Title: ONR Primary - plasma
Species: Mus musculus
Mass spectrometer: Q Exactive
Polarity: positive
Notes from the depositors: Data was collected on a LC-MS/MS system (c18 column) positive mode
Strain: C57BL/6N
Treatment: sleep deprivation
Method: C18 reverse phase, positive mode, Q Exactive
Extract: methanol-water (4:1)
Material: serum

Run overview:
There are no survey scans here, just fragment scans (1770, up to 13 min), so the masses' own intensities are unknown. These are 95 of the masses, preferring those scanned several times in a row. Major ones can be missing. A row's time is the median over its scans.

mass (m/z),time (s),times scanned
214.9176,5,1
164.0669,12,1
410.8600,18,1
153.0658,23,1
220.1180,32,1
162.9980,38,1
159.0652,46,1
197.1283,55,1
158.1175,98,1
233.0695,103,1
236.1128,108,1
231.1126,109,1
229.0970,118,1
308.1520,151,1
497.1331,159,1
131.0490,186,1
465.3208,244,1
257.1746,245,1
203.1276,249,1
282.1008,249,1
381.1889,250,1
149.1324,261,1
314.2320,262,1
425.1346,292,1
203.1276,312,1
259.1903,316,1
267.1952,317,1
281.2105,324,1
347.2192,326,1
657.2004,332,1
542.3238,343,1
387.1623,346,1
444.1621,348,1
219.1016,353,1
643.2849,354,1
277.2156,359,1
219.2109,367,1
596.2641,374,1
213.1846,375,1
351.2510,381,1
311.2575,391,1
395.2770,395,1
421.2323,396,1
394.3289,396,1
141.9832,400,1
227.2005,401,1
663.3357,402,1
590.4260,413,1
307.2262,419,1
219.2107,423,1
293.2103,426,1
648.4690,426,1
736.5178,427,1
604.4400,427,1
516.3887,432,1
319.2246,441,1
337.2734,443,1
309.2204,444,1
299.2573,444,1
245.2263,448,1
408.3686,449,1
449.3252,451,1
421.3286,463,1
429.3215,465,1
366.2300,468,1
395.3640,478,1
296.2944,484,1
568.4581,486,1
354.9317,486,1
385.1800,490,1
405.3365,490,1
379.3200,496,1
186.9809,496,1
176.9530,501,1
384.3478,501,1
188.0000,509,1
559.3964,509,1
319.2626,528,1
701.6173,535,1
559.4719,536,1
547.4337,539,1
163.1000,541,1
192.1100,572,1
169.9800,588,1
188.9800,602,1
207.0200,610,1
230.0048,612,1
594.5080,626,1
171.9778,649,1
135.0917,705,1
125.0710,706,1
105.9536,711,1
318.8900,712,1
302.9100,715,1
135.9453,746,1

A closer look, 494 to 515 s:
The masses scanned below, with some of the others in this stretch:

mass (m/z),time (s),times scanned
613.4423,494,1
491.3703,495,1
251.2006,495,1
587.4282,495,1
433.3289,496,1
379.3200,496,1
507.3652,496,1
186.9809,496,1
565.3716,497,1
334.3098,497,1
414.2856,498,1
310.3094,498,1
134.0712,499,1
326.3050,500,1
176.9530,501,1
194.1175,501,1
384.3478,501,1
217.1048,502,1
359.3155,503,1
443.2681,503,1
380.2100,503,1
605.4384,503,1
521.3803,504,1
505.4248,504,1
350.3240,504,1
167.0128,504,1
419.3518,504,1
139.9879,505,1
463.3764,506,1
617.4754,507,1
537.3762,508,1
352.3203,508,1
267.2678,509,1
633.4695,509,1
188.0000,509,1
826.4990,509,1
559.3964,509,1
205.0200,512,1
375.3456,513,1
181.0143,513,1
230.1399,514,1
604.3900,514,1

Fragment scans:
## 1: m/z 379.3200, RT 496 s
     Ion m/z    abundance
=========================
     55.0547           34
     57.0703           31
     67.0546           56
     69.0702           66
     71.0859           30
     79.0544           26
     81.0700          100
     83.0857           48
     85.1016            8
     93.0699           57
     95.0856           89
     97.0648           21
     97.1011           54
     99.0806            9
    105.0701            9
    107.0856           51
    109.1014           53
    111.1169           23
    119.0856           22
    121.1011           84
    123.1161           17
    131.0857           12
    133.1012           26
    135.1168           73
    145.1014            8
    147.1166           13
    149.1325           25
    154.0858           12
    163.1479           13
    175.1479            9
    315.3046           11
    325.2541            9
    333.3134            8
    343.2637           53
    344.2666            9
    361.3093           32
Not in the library, but it fragments like FA 18:3;O offset by +84.0939 = +C6H12. That gives C24H42O3 ([M+H]+). The formula is firmer than the structure.
Assigned peaks: 55.0547 = C4H7+ | 57.0703 = C4H9+ | 67.0546 = C5H7+ | 69.0702 = C5H9+ | 71.0859 = C5H11+ | 79.0544 = C6H7+ | 81.0700 = C6H9+ | 83.0857 = C6H11+ | 85.1016 = C6H13+ | 93.0699 = C7H9+ | 95.0856 = C7H11+ | 97.0648 = C6H9O+ | 97.1011 = C7H13+ | 99.0806 = C6H11O+ | 105.0701 = C8H9+ | 107.0856 = C8H11+ | 109.1014 = C8H13+ | 119.0856 = C9H11+ | 121.1011 = C9H13+ | 123.1161 = C9H15+ | 131.0857 = C10H11+ | 133.1012 = C10H13+ | 135.1168 = C10H15+ | 145.1014 = C11H13+ | 147.1166 = C11H15+ | 149.1325 = C11H17+ | 163.1479 = C12H19+ | 175.1479 = C13H19+ | 361.3093 = C24H41O2+ loss of H2O

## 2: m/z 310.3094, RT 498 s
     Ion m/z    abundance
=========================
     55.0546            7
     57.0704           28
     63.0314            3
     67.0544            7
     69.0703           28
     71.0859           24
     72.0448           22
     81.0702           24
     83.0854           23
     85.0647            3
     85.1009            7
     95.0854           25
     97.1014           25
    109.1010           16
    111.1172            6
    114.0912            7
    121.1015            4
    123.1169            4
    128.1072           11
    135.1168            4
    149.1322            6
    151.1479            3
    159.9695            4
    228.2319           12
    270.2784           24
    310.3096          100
Likely formula C20H39NO ([M+H]+, ion C20H40NO+). Confidence 0.73.
Assigned peaks: 55.0546 = C4H7+ | 57.0704 = C4H9+ | 67.0544 = C5H7+ | 69.0703 = C5H9+ | 71.0859 = C5H11+ | 72.0448 = C3H6NO+ | 81.0702 = C6H9+ | 83.0854 = C6H11+ | 85.0647 = C5H9O+ | 85.1009 = C6H13+ | 95.0854 = C7H11+ | 97.1014 = C7H13+ | 109.1010 = C8H13+ | 111.1172 = C8H15+ loss of C12H25NO | 114.0912 = C6H12NO+ loss of C14H28 | 121.1015 = C9H13+ | 123.1169 = C9H15+ loss of C11H25NO | 128.1072 = C7H14NO+ loss of C13H26 | 135.1168 = C10H15+ | 149.1322 = C11H17+ | 151.1479 = C11H19+ loss of C9H21NO | 228.2319 = C14H30NO+ loss of C6H10 | 270.2784 = C17H36NO+ loss of C3H4 | 310.3096 = C20H40NO+ precursor

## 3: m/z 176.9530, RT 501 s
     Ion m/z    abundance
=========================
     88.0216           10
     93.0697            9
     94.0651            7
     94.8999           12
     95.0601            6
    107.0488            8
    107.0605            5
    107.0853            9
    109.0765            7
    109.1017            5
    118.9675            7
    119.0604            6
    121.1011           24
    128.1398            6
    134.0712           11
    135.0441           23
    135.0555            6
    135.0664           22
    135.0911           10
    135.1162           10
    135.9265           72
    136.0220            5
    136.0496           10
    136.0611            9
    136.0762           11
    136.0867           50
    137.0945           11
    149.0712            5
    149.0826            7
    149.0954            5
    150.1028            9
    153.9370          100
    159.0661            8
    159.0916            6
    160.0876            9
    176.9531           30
Unknown.

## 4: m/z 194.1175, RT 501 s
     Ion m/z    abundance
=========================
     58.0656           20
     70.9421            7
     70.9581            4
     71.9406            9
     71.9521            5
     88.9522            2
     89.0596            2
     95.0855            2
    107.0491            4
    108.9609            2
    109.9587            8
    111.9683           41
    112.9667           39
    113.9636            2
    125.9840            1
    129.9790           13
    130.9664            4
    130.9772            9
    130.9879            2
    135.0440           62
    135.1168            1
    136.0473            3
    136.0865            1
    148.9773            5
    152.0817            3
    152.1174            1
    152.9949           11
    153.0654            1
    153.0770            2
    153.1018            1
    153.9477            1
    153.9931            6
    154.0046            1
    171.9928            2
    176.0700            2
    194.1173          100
Tentatively (4-carboxyphenyl)methyl-trimethylazanium, C[N+](C)(C)Cc1ccc(C(=O)O)cc1 (C11H16NO2, [M]+).

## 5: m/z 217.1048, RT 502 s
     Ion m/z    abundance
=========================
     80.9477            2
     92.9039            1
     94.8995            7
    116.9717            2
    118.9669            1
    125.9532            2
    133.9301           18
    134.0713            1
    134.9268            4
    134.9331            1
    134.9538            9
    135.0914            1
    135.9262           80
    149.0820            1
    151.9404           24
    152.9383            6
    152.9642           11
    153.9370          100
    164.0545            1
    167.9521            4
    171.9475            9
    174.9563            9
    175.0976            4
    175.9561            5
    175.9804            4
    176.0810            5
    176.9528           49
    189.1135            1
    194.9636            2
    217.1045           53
Reads as inorganic or metal-containing ion. Confidence 0.80.

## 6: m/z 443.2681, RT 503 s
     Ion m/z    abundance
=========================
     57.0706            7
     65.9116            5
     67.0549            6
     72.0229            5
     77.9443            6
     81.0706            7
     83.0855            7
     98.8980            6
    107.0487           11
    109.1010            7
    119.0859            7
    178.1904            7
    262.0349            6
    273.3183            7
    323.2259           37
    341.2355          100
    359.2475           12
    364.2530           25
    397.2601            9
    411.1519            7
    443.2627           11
Fragments with one fitting formula: 119.0859 C9H11+, 109.1010 C8H13+, 83.0855 C6H11+, 67.0549 C5H7+.

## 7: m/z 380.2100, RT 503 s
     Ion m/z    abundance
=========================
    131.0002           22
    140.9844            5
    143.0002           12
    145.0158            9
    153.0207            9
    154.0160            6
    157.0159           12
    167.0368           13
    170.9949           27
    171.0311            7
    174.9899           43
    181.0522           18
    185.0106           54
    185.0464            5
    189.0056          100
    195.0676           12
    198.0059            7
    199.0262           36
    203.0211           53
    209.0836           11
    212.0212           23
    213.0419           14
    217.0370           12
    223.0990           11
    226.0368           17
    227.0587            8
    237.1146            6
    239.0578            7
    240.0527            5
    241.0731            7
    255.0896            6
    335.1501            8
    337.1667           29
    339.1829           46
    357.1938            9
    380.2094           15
Reads as metal adduct ion. Confidence 0.87.

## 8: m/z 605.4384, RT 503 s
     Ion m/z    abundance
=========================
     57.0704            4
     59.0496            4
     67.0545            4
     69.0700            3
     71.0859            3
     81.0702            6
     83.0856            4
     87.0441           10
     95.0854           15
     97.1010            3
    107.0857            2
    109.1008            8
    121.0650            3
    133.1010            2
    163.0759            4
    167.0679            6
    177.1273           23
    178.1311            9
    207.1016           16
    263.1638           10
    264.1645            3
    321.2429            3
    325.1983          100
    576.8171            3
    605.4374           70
Fragments with one fitting formula: 109.1008 C8H13+, 95.0854 C7H11+, 87.0441 C4H7O2+, 81.0702 C6H9+. Candidate ion formulas, none certain: C34H62NaO7+, score 0.27.

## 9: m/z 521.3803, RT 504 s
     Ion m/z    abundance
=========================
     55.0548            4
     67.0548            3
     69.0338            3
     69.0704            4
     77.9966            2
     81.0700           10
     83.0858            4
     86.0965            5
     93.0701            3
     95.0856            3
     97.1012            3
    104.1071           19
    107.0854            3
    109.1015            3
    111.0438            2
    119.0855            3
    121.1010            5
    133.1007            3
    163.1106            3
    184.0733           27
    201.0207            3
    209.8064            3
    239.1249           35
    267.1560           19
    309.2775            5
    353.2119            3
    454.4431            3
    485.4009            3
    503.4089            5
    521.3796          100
Fragments with one fitting formula: 133.1007 C10H13+, 121.1010 C9H13+, 119.0855 C9H11+, 111.0438 C6H7O2+, 109.1015 C8H13+, 107.0854 C8H11+, 104.1071 C5H14NO+, 97.1012 C7H13+, 95.0856 C7H11+, 93.0701 C7H9+, 86.0965 C5H12N+, 83.0858 C6H11+, 81.0700 C6H9+, 69.0704 C5H9+, 69.0338 C4H5O+, 67.0548 C5H7+, 55.0548 C4H7+. Commonly read as 104.1071 (choline), though other structures fit.

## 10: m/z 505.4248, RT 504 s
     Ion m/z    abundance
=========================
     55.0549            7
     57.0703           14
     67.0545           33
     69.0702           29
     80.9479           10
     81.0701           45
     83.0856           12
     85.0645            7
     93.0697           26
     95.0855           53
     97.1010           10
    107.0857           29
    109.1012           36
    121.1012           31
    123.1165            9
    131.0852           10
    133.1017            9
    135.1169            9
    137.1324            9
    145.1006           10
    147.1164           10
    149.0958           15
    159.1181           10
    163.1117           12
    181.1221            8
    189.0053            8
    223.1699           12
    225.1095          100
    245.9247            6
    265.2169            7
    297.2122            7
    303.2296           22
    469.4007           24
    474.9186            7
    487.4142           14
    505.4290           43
Best ion formula, uncertain: C32H57O4+. Confidence 0.65.
Assigned peaks: 55.0549 = C4H7+ | 57.0703 = C4H9+ | 67.0545 = C5H7+ | 69.0702 = C5H9+ | 81.0701 = C6H9+ | 83.0856 = C6H11+ | 85.0645 = C5H9O+ | 93.0697 = C7H9+ | 95.0855 = C7H11+ | 97.1010 = C7H13+ | 107.0857 = C8H11+ | 109.1012 = C8H13+ | 121.1012 = C9H13+ | 123.1165 = C9H15+ | 131.0852 = C10H11+ | 133.1017 = C10H13+ | 135.1169 = C10H15+ | 137.1324 = C10H17+ | 145.1006 = C11H13+ | 147.1164 = C11H15+ | 149.0958 = C10H13O+ | 163.1117 = C11H15O+ | 181.1221 = C11H17O2+ | 223.1699 = C14H23O2+ | 265.2169 = C17H29O2+ | 487.4142 = C32H55O3+ loss of H2O | 505.4290 = C32H57O4+ precursor

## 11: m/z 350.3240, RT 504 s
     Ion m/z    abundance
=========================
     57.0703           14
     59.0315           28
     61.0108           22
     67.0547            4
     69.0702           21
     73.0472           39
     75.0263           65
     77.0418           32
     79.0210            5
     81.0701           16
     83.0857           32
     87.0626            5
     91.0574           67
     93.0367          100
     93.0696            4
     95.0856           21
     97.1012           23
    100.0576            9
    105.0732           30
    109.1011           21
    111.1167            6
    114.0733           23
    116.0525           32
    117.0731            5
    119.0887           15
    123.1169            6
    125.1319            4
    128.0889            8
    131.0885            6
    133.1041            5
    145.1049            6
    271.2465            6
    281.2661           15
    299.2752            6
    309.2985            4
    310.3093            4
Fragments with one fitting formula: 123.1169 C9H15+, 111.1167 C8H15+, 109.1011 C8H13+, 97.1012 C7H13+, 95.0856 C7H11+, 83.0857 C6H11+, 81.0701 C6H9+, 69.0702 C5H9+, 57.0703 C4H9+.

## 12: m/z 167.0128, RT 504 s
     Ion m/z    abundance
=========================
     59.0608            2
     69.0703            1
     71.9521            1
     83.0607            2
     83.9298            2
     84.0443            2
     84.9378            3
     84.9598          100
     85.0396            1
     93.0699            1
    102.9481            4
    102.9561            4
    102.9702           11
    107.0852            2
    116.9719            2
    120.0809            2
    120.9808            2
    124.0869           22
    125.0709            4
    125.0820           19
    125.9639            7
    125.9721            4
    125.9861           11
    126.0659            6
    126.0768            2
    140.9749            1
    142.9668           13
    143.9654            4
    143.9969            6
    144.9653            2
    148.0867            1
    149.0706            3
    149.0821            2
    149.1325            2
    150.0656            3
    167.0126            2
Reads as inorganic or metal-containing ion. This scan alone may not settle the call. Confidence 0.78.

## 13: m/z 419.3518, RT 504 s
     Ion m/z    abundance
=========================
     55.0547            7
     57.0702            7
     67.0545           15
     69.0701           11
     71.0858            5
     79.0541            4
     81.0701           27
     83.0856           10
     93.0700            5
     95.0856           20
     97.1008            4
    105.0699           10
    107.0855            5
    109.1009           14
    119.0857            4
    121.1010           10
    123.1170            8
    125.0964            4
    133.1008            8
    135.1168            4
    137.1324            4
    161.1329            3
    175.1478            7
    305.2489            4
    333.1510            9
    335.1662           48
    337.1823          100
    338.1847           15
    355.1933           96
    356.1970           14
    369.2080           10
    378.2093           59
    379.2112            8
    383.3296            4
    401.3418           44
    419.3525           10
Best ion formula, uncertain: C27H47O3+. Another ion of the same compound would help confirm this. Some main peaks are unassigned, so the spectrum may be mixed.

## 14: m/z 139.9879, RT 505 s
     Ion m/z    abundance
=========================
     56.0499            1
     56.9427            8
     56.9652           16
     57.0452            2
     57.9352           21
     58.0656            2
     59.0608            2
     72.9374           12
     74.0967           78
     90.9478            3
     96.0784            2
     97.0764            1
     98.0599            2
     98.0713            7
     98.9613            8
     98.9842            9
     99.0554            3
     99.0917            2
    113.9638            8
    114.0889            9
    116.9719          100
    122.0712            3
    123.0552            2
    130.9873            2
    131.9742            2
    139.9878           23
Reads as inorganic or metal-containing ion. This scan alone may not settle the call. Confidence 0.78.

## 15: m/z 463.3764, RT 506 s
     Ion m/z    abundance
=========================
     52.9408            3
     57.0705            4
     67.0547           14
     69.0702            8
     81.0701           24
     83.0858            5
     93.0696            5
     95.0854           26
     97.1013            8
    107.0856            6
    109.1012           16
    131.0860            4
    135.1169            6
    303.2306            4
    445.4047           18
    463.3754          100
Fragments with one fitting formula: 135.1169 C10H15+, 131.0860 C10H11+, 109.1012 C8H13+, 107.0856 C8H11+, 97.1013 C7H13+, 95.0854 C7H11+, 93.0696 C7H9+, 83.0858 C6H11+, 81.0701 C6H9+, 69.0702 C5H9+, 67.0547 C5H7+, 57.0705 C4H9+.

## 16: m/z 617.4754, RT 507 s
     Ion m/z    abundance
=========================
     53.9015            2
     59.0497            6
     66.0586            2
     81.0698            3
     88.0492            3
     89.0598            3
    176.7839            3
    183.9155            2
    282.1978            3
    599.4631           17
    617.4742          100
Candidate ion formulas, none certain: C36H66NaO6+, score 0.62. The first would be C36H66O6 as [M+Na]+. If C36H66NaO6+: assigned product ions: 599.4631 C36H64NaO5+, 81.0698 C6H9+, 59.0497 C3H7O+.

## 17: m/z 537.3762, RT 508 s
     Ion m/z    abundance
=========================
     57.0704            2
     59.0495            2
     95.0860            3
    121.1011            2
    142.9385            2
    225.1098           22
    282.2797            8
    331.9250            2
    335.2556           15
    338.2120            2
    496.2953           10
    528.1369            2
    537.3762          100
Likely formula C29H54O7 ([M+Na]+, ion C29H54NaO7+). Confidence 0.95.
Ranked candidates for C29H54O7 [M+Na]+: CCCCCCCCC(O)C(CCCCCCCC(=O)OC)OC(=O)CCCCCCCCC(=O)O, p=0.09 | none of these, p=0.91
Assigned peaks: 57.0704 = C4H9+ | 59.0495 = C3H7O+ | 95.0860 = C7H11+ | 121.1011 = C9H13+ | 225.1098 = C10H18NaO4+ | 335.2556 = C19H36NaO3+ | 537.3762 = C29H54NaO7+ precursor

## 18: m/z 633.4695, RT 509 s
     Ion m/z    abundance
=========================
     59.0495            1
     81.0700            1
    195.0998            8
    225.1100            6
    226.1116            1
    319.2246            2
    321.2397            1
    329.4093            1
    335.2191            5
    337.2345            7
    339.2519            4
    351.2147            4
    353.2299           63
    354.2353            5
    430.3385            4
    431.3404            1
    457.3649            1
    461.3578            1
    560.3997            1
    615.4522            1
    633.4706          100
Best ion formula, uncertain: C36H66NaO7+. The call may need more than this one scan. Confidence 0.55.
Assigned peaks: 195.0998 = C9H16NaO3+ | 225.1100 = C10H18NaO4+ | 335.2191 = C18H32NaO4+ | 337.2345 = C18H34NaO4+ | 351.2147 = C18H32NaO5+ | 353.2299 = C18H34NaO5+ | 633.4706 = C36H66NaO7+ precursor

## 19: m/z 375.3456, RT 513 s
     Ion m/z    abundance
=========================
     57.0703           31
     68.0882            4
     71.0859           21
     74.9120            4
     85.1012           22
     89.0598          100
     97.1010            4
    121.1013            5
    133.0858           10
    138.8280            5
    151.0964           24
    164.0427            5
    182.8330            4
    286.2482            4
[M+H]+ of C22H46O4; a weak lead is 1-[2-[2-(2-butoxyethoxy)ethoxy]ethoxy]dodecane, CCCCCCCCCCCCOCCOCCOCCOCCCC or something close to it. Confidence 0.60. Likely class: Organooxygen compounds.
Assigned peaks: 57.0703 = C4H9+ | 71.0859 = C5H11+ | 85.1012 = C6H13+ | 97.1010 = C7H13+ | 121.1013 = C9H13+ | 151.0964 = C6H15O4+

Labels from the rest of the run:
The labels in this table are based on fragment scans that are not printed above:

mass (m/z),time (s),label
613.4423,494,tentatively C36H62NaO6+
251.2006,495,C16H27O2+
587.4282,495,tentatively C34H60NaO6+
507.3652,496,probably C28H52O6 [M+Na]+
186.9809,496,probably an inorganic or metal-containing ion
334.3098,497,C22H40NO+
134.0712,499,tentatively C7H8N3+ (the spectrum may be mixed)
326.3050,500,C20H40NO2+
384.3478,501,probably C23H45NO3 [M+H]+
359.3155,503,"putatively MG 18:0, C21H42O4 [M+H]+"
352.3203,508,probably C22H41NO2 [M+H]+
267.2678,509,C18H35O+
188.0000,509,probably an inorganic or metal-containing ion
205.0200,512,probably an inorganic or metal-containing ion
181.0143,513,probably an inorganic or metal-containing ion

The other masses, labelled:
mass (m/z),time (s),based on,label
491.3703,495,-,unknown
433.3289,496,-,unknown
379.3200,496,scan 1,probably C24H42O3 [M+H]+
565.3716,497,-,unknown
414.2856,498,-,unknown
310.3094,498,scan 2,probably C20H39NO [M+H]+
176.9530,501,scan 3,unknown
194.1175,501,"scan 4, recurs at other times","tentatively (4-carboxyphenyl)methyl-trimethylazanium, C11H16NO2 [M]+, usually a lab contaminant (perhaps background, or a peak's tail)"
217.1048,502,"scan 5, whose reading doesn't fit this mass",unknown
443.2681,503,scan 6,unknown
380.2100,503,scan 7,probably a metal adduct ion
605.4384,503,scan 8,unknown
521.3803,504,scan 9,unknown
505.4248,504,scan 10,tentatively C32H57O4+
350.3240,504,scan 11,unknown
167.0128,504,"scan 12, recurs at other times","probably an inorganic or metal-containing ion (perhaps background, or a peak's tail)"
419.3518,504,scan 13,tentatively C27H47O3+ (the spectrum may be mixed)
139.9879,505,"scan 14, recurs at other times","probably an inorganic or metal-containing ion (perhaps background, or a peak's tail)"
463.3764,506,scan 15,unknown
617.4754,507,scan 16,unknown
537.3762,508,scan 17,probably C29H54O7 [M+Na]+
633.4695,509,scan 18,tentatively C36H66NaO7+
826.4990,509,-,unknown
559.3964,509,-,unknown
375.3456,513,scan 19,"tentatively 1-[2-[2-(2-butoxyethoxy)ethoxy]ethoxy]dodecane or an isomer, C22H46O4 [M+H]+, usually a lab contaminant"
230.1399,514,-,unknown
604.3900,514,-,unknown